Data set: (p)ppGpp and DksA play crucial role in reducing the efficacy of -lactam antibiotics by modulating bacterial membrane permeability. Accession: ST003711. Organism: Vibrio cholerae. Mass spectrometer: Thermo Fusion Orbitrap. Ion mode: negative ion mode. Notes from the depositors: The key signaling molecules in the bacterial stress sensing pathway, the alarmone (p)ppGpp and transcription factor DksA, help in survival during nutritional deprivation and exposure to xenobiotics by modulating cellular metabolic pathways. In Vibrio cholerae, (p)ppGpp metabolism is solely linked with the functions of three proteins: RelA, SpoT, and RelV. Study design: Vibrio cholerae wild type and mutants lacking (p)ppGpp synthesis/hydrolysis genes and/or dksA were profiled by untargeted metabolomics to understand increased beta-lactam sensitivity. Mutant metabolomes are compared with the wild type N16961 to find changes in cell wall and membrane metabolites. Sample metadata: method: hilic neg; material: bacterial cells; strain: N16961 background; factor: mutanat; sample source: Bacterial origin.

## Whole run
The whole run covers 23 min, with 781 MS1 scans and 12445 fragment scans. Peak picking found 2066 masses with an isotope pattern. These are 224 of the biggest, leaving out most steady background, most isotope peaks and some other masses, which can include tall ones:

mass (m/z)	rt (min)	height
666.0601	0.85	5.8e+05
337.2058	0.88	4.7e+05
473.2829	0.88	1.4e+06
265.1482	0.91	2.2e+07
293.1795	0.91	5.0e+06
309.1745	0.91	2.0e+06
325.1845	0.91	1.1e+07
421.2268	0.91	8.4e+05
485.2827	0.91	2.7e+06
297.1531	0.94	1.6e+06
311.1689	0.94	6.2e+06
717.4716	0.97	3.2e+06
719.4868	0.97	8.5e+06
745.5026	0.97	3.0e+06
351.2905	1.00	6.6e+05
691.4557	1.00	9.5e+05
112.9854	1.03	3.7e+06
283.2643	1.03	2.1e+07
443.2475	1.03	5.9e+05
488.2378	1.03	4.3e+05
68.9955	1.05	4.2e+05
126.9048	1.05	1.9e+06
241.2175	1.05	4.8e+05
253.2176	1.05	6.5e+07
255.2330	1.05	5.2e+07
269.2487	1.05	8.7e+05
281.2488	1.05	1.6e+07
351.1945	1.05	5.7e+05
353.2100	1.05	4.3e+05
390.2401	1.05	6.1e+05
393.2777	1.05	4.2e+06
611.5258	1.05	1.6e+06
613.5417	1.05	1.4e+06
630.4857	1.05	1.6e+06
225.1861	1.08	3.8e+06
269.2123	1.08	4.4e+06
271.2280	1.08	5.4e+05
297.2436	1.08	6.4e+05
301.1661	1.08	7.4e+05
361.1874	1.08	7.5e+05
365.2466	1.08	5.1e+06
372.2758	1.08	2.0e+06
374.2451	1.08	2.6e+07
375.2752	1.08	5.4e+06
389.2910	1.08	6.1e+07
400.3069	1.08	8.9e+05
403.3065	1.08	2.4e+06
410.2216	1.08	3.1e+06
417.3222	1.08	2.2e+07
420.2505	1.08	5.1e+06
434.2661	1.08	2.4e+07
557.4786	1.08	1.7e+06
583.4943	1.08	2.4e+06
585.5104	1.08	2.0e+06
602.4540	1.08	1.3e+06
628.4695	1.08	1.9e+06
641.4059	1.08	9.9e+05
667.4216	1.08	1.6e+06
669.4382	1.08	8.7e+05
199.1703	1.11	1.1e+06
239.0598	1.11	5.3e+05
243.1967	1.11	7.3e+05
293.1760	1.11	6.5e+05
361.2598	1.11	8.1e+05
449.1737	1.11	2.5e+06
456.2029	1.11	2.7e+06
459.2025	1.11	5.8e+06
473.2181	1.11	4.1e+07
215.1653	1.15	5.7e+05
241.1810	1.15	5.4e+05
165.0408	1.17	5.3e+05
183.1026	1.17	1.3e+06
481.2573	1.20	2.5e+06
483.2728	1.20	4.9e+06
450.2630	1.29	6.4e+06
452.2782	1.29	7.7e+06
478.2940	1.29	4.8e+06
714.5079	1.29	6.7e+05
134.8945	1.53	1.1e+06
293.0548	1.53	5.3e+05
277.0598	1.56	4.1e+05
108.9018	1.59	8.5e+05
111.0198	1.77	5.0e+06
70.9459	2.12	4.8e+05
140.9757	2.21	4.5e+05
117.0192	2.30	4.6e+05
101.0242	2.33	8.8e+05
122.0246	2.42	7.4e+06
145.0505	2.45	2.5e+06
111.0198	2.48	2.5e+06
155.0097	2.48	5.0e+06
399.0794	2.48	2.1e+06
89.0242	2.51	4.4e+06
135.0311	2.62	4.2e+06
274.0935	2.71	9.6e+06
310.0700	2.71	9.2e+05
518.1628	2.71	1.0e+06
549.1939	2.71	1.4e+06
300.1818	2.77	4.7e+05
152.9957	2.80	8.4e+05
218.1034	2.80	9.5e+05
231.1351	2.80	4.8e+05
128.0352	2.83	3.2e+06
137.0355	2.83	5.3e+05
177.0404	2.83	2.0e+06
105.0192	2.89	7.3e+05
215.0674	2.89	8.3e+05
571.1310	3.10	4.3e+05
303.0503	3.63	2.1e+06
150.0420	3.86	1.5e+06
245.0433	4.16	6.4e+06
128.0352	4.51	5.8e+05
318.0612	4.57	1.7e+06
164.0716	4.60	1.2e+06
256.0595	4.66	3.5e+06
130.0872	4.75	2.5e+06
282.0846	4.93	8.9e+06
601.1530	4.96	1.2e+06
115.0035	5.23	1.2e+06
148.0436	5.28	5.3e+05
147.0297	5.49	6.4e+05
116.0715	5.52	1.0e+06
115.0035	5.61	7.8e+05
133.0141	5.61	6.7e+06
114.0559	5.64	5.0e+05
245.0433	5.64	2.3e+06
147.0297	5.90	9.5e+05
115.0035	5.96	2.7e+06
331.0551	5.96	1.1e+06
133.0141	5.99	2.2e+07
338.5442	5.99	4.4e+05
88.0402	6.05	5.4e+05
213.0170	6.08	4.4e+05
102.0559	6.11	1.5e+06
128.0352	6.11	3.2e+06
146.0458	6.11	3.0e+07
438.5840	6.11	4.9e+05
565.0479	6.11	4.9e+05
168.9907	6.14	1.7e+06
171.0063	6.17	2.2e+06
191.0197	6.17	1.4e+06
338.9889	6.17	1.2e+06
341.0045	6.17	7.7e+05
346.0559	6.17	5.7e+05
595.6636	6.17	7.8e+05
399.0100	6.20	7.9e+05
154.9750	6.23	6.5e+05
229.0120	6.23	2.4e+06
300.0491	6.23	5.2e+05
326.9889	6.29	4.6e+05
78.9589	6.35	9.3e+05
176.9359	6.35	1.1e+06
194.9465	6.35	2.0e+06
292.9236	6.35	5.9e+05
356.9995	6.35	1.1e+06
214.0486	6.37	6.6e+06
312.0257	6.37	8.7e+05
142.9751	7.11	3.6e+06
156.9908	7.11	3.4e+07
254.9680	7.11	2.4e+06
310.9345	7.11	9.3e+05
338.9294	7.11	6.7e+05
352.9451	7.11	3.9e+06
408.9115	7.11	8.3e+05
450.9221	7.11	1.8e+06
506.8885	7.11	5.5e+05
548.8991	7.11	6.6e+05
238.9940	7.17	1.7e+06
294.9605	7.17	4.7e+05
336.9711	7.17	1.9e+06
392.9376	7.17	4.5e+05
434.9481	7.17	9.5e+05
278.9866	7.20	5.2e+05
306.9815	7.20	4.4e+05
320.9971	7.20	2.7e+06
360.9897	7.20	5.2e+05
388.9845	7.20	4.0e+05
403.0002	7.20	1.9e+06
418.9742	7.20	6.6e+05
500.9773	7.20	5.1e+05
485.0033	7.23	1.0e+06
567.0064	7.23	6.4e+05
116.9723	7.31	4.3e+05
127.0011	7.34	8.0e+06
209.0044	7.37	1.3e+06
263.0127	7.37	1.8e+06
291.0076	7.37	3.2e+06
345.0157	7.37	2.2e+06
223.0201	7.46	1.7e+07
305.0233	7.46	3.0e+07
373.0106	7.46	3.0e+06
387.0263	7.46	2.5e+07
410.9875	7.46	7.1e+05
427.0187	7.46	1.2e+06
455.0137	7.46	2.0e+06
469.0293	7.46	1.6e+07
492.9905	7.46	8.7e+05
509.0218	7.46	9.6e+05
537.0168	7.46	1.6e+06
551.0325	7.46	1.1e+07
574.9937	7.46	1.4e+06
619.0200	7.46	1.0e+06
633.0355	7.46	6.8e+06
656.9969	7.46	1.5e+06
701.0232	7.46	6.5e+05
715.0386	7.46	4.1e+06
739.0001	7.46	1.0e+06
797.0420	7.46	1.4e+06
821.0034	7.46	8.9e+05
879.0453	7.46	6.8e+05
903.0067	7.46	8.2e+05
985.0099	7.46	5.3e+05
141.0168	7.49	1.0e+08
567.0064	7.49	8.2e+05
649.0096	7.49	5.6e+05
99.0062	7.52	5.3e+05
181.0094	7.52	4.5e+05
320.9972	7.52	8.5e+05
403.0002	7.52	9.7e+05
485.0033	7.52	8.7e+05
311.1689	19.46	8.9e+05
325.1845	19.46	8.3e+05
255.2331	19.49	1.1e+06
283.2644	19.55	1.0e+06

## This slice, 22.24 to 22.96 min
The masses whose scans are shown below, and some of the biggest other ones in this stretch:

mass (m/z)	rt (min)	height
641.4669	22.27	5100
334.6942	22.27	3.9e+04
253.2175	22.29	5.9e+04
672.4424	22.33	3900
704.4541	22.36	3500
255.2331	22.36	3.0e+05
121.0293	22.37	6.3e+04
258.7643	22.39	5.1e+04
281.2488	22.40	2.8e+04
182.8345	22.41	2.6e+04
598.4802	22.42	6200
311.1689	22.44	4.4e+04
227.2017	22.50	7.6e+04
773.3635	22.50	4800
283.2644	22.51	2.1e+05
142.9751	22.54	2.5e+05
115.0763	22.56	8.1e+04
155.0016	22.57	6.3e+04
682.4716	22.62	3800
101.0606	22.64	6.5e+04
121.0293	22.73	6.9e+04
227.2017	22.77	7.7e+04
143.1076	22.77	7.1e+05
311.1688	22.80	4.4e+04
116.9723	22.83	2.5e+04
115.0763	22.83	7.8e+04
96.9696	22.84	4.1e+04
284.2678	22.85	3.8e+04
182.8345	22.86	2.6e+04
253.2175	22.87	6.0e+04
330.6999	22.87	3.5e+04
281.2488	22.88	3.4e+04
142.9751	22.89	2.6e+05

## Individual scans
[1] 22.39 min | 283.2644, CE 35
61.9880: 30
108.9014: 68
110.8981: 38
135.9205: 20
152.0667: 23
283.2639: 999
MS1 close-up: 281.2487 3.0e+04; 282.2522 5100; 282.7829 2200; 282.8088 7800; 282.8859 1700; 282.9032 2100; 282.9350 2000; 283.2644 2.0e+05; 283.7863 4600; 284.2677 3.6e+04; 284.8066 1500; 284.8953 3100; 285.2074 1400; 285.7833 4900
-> Tentative composition C18H35O2-.

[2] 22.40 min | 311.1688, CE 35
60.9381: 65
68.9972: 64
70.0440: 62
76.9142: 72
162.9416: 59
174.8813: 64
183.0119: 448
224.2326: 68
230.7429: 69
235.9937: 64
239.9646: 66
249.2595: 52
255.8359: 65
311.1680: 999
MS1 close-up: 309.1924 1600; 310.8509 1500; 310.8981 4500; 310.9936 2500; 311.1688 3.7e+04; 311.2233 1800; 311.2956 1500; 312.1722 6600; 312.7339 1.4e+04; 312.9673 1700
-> The ion is C17H27O3S-. A better scan would help confirm this.

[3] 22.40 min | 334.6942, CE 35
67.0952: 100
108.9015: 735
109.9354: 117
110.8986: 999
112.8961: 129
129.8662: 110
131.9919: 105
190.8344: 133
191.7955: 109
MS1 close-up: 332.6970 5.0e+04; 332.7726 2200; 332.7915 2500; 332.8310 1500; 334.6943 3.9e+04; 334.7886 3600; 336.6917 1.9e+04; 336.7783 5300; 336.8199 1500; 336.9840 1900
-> Reads as inorganic or metal-containing ion.

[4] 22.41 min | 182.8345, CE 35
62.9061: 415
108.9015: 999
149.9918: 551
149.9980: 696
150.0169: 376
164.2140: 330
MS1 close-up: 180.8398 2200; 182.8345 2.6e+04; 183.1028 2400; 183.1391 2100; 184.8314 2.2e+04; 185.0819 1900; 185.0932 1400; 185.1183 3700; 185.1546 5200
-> Reads as inorganic or metal-containing ion. A better scan would help confirm this.

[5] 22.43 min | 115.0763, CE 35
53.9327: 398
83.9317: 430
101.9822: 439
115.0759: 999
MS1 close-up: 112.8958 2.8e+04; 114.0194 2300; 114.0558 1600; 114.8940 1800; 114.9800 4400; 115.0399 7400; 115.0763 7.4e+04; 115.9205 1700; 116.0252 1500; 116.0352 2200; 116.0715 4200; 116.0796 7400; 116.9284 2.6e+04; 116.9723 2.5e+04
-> Tentative composition C6H11O2-. A better scan would help confirm this. Much of the strong signal is not assigned to this ion.

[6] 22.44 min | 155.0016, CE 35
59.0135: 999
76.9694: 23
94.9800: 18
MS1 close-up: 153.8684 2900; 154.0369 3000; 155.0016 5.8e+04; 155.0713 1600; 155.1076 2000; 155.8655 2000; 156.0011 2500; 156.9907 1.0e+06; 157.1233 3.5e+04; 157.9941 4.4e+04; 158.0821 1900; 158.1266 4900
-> Tentative composition C3H7O5S-. The call may need more than this one scan.
Fragment ions:
- 59.0135: C2H3O2-
Structure candidates for C3H8O5S [M-H]-, most likely first:
- LLQ, O=S(=O)(O)CC(O)CO, p=0.45
- 2,2-dihydroxypropane-1-sulfonic acid, CC(O)(O)CS(=O)(=O)O, p=0.03
- none of these, p=0.52

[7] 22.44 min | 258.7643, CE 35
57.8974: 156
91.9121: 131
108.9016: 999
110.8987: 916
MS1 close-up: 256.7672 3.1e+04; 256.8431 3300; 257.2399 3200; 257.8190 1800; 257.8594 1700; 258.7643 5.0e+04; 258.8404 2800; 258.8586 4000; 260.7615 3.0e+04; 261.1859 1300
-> Reads as inorganic or metal-containing ion.

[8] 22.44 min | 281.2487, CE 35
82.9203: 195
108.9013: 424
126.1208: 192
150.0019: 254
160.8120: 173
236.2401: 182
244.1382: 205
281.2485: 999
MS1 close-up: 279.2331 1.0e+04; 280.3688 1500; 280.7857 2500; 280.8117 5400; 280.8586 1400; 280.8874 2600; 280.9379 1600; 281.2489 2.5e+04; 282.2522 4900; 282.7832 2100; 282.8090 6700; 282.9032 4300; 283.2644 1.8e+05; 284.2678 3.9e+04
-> The ion is C18H33O2-. Much of the strong signal is not assigned to this ion.

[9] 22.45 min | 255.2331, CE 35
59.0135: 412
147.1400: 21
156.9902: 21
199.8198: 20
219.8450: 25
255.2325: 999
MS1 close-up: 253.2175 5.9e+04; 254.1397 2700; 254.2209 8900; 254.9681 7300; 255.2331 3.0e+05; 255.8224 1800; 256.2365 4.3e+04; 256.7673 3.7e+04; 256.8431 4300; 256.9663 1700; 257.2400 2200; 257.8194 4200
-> [M-H]- of C16H32O2; a weak lead is Palmitic acid, CCCCCCCCCCCCCCCC(=O)O or something close to it.
Fragment ions:
- 59.0135: C2H3O2-
- 255.2325: C16H31O2- (precursor)
Structure candidates for C16H32O2 [M-H]-, most likely first:
- Palmitic acid, CCCCCCCCCCCCCCCC(=O)O, p=0.27
- none of these, p=0.73

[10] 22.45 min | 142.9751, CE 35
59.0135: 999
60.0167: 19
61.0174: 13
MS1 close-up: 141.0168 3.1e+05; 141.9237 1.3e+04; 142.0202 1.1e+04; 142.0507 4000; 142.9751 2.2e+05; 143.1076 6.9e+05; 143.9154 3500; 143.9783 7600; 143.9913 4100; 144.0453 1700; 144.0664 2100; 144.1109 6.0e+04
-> Tentative composition C2H4ClO5-. This ion alone may not settle the call. The spectrum may be mixed.

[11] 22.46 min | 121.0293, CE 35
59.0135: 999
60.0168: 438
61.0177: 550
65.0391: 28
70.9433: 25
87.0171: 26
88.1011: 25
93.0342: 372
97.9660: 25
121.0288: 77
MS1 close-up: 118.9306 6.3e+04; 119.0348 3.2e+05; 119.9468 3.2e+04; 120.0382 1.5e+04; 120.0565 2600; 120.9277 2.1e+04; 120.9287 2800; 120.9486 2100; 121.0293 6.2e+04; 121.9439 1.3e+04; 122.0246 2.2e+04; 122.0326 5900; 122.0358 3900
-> Ion C7H5O2-, likely [M-H]- of C7H6O2; structure open.

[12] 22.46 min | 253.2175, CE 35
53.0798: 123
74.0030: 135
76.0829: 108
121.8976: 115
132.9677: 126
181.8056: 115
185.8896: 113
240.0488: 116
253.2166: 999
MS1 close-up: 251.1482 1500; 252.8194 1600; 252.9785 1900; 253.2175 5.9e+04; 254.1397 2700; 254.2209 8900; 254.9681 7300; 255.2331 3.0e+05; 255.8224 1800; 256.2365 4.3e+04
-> Tentative composition C16H29O2-.

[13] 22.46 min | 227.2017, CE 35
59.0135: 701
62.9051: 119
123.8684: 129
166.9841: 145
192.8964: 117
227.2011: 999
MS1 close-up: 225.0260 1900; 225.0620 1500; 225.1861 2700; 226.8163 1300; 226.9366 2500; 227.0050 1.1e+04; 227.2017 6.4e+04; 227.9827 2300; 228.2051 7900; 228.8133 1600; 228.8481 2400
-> Ion C14H27O2-, likely [M-H]- of C14H28O2; structure open.
Fragment ions:
- 59.0135: C2H3O2-
- 227.2011: C14H27O2- (precursor)
Structure candidates for C14H28O2 [M-H]-, most likely first:
- Dodecyl acetate, CCCCCCCCCCCCOC(C)=O, p=0.25
- none of these, p=0.75

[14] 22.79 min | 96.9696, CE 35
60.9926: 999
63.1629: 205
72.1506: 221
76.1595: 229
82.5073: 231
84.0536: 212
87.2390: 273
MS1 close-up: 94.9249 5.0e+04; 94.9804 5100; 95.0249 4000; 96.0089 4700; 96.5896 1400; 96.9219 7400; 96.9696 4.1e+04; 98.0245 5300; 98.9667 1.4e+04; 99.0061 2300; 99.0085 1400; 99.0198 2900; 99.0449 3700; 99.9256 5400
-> Tentative composition CH2ClO3-. A better scan would help confirm this. Much of the strong signal is not assigned to this ion.

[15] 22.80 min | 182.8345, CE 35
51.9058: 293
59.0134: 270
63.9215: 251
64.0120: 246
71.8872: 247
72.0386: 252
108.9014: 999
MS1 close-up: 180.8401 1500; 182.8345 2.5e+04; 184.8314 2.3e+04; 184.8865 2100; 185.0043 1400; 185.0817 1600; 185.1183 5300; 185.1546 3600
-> Reads as inorganic or metal-containing ion.

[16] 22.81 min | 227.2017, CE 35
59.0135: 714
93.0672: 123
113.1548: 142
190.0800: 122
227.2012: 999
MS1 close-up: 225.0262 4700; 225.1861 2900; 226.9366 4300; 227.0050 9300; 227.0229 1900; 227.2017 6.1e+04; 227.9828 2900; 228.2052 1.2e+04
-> Ion C14H27O2-, likely [M-H]- of C14H28O2; structure open.
Fragment ions:
- 59.0135: C2H3O2-
- 227.2012: C14H27O2- (precursor)
Structure candidates for C14H28O2 [M-H]-, most likely first:
- Dodecyl acetate, CCCCCCCCCCCCOC(C)=O, p=0.25
- dodecan-6-yl acetate, CCCCCCC(CCCCC)OC(C)=O, p=0.04
- 10-methylundecyl acetate, CC(=O)OCCCCCCCCCC(C)C, p=0.03
- none of these, p=0.68

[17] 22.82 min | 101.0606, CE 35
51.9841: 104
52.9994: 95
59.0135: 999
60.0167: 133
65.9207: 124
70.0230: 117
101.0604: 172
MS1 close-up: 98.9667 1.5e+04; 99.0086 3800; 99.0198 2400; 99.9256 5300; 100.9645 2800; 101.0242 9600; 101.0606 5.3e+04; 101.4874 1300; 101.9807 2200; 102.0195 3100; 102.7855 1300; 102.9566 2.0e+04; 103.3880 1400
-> Ion C5H9O2-, likely [M-H]- of C5H10O2; structure open. A better scan would help confirm this.
Fragment ions:
- 59.0135: C2H3O2-
- 101.0604: C5H9O2- (precursor)

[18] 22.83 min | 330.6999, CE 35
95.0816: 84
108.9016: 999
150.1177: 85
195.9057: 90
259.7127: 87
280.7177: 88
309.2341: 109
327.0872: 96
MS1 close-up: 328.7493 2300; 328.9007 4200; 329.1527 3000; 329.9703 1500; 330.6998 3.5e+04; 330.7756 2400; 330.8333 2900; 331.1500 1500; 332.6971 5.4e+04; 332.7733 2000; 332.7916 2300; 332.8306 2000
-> Reads as inorganic or metal-containing ion.

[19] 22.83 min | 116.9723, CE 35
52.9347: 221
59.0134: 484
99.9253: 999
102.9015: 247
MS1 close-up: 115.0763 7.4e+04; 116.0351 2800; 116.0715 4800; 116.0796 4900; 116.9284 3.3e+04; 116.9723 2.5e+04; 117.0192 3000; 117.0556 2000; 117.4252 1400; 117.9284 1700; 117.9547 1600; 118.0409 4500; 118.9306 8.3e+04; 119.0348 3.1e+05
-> Reads as inorganic or metal-containing ion. The spectrum may be mixed.

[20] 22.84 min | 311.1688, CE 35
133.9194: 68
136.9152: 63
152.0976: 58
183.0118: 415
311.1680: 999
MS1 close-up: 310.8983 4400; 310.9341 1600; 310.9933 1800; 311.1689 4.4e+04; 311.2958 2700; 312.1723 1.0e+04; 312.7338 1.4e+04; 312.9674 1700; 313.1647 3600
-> Ion C17H27O3S-, likely [M-H]- of C17H28O3S; structure open.
Fragment ions:
- 183.0118: C8H7O3S-
- 311.1680: C17H27O3S- (precursor)
Structure candidates for C17H28O3S [M-H]-, most likely first:
- C11-LAS, CCCCCCC(CCCC)c1ccc(S(=O)(=O)O)cc1, p=0.28
- 4-undecan-3-ylbenzenesulfonic acid, CCCCCCCCC(CC)c1ccc(S(=O)(=O)O)cc1, p=0.12
- 4-undecylbenzenesulfonic acid, CCCCCCCCCCCc1ccc(S(=O)(=O)O)cc1, p=0.06
- none of these, p=0.54

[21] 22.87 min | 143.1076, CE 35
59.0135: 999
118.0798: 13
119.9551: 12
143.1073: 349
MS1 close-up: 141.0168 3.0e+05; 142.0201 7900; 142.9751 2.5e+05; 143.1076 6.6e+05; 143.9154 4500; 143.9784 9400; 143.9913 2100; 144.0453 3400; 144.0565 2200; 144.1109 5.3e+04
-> Ion C8H15O2-, likely [M-H]- of C8H16O2; structure open.
Fragment ions:
- 59.0135: C2H3O2-
- 143.1073: C8H15O2- (precursor)
Structure candidates for C8H16O2 [M-H]-, most likely first:
- Hexyl acetate, CCCCCCOC(C)=O, p=0.25
- none of these, p=0.75

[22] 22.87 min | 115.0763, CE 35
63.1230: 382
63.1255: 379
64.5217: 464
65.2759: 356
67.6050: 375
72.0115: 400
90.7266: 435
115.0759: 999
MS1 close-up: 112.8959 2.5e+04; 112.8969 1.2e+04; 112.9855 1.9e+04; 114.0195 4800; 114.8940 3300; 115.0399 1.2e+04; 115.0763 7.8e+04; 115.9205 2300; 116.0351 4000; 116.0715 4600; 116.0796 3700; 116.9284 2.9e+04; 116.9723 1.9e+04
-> Tentative composition C6H11O2-. A better scan would help confirm this. Much of the strong signal is not assigned to this ion.

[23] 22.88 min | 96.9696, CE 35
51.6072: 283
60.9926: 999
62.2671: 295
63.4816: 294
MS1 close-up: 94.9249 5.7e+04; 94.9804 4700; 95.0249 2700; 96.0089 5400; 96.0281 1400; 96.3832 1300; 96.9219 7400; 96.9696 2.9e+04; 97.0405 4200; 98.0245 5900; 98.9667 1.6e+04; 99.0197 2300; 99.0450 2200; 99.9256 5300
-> Tentative composition CH2ClO3-. A better scan would help confirm this.
Fragment ions:
- 60.9926: CHO3-
Structure candidates, most likely first:
- Carbonic acid, O=C(O)O as [M+Cl]-, p=0.20
- chloromethanetriol, OC(O)(O)Cl as [M-H]-, p=0.06
- none of these, p=0.74

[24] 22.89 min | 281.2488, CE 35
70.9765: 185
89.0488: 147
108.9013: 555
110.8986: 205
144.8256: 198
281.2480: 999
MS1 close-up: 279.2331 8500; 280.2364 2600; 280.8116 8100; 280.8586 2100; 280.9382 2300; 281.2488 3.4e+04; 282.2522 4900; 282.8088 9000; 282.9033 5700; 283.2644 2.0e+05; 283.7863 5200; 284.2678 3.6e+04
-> Tentative composition C18H33O2-. Much of the strong signal is not assigned to this ion.

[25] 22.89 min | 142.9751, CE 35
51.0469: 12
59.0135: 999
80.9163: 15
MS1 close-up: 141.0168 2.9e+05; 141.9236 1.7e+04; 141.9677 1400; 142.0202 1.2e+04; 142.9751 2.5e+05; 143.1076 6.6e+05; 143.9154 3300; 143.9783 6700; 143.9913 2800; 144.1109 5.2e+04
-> Tentative composition C2H4ClO5-. This ion alone may not settle the call. The spectrum may be mixed.

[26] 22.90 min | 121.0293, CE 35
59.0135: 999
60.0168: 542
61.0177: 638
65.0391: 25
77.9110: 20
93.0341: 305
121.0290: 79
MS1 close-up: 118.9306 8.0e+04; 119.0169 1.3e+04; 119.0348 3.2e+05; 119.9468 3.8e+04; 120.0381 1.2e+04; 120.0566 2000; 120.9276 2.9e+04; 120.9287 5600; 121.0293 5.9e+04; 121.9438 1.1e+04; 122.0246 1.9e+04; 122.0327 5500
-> Ion C7H5O2-, likely [M-H]- of C7H6O2; structure open.

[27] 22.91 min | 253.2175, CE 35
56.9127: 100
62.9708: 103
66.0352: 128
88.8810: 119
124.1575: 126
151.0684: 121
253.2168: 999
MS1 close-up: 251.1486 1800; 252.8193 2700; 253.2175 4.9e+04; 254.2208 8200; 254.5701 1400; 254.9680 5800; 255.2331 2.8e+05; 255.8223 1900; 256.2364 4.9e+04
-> Tentative composition C16H29O2-.

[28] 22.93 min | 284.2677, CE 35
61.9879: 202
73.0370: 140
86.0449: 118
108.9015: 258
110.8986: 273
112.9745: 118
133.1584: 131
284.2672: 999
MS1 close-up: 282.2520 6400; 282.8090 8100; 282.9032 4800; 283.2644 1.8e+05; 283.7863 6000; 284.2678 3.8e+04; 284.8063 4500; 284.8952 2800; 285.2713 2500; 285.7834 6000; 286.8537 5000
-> Tentative composition C18H35O2-. What was isolated is the M+1 isotope of that ion.

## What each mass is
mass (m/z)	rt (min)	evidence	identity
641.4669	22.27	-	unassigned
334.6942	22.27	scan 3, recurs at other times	probably an inorganic or metal-containing ion (perhaps background, or a peak's tail)
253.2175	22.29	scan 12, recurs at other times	tentatively C16H29O2- (perhaps background, or a peak's tail)
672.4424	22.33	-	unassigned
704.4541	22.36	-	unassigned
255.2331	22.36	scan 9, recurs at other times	tentatively Palmitic acid or an isomer, C16H32O2 [M-H]- (perhaps background, or a peak's tail)
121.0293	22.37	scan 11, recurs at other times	probably C7H6O2 [M-H]- (perhaps background, or a peak's tail)
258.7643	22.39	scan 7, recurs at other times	probably an inorganic or metal-containing ion (perhaps background, or a peak's tail)
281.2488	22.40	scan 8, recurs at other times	probably C18H33O2- (the spectrum may be mixed) (perhaps background, or a peak's tail)
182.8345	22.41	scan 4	probably an inorganic or metal-containing ion
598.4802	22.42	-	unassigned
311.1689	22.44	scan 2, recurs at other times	probably C17H27O3S- (perhaps background, or a peak's tail)
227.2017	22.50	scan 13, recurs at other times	probably C14H28O2 [M-H]- (perhaps background, or a peak's tail)
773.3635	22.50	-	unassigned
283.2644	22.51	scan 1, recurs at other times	tentatively C18H35O2- (perhaps background, or a peak's tail)
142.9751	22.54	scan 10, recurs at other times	tentatively C2H4ClO5- (the spectrum may be mixed) (perhaps background, or a peak's tail)
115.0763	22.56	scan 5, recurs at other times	tentatively C6H11O2- (the spectrum may be mixed) (perhaps background, or a peak's tail)
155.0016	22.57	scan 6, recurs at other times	tentatively C3H7O5S- (perhaps background, or a peak's tail)
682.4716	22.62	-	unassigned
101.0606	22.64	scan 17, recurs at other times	probably C5H10O2 [M-H]- (perhaps background, or a peak's tail)
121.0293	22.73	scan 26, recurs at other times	probably C7H6O2 [M-H]- (perhaps background, or a peak's tail)
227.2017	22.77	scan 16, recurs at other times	probably C14H28O2 [M-H]- (perhaps background, or a peak's tail)
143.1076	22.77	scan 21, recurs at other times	probably C8H16O2 [M-H]- (perhaps background, or a peak's tail)
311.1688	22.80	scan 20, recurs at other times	probably C17H28O3S [M-H]- (perhaps background, or a peak's tail)
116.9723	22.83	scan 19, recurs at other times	probably an inorganic or metal-containing ion (perhaps background, or a peak's tail)
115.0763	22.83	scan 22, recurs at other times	tentatively C6H11O2- (the spectrum may be mixed) (perhaps background, or a peak's tail)
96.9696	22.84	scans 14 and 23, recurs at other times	tentatively CH2ClO3- (the spectrum may be mixed) (perhaps background, or a peak's tail)
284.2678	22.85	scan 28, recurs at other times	perhaps an isotope peak of C18H35O2- (perhaps background, or a peak's tail)
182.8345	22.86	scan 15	probably an inorganic or metal-containing ion
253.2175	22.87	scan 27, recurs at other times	tentatively C16H29O2- (perhaps background, or a peak's tail)
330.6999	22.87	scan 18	probably an inorganic or metal-containing ion
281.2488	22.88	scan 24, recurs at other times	tentatively C18H33O2- (the spectrum may be mixed) (perhaps background, or a peak's tail)
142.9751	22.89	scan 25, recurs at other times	tentatively C2H4ClO5- (the spectrum may be mixed) (perhaps background, or a peak's tail)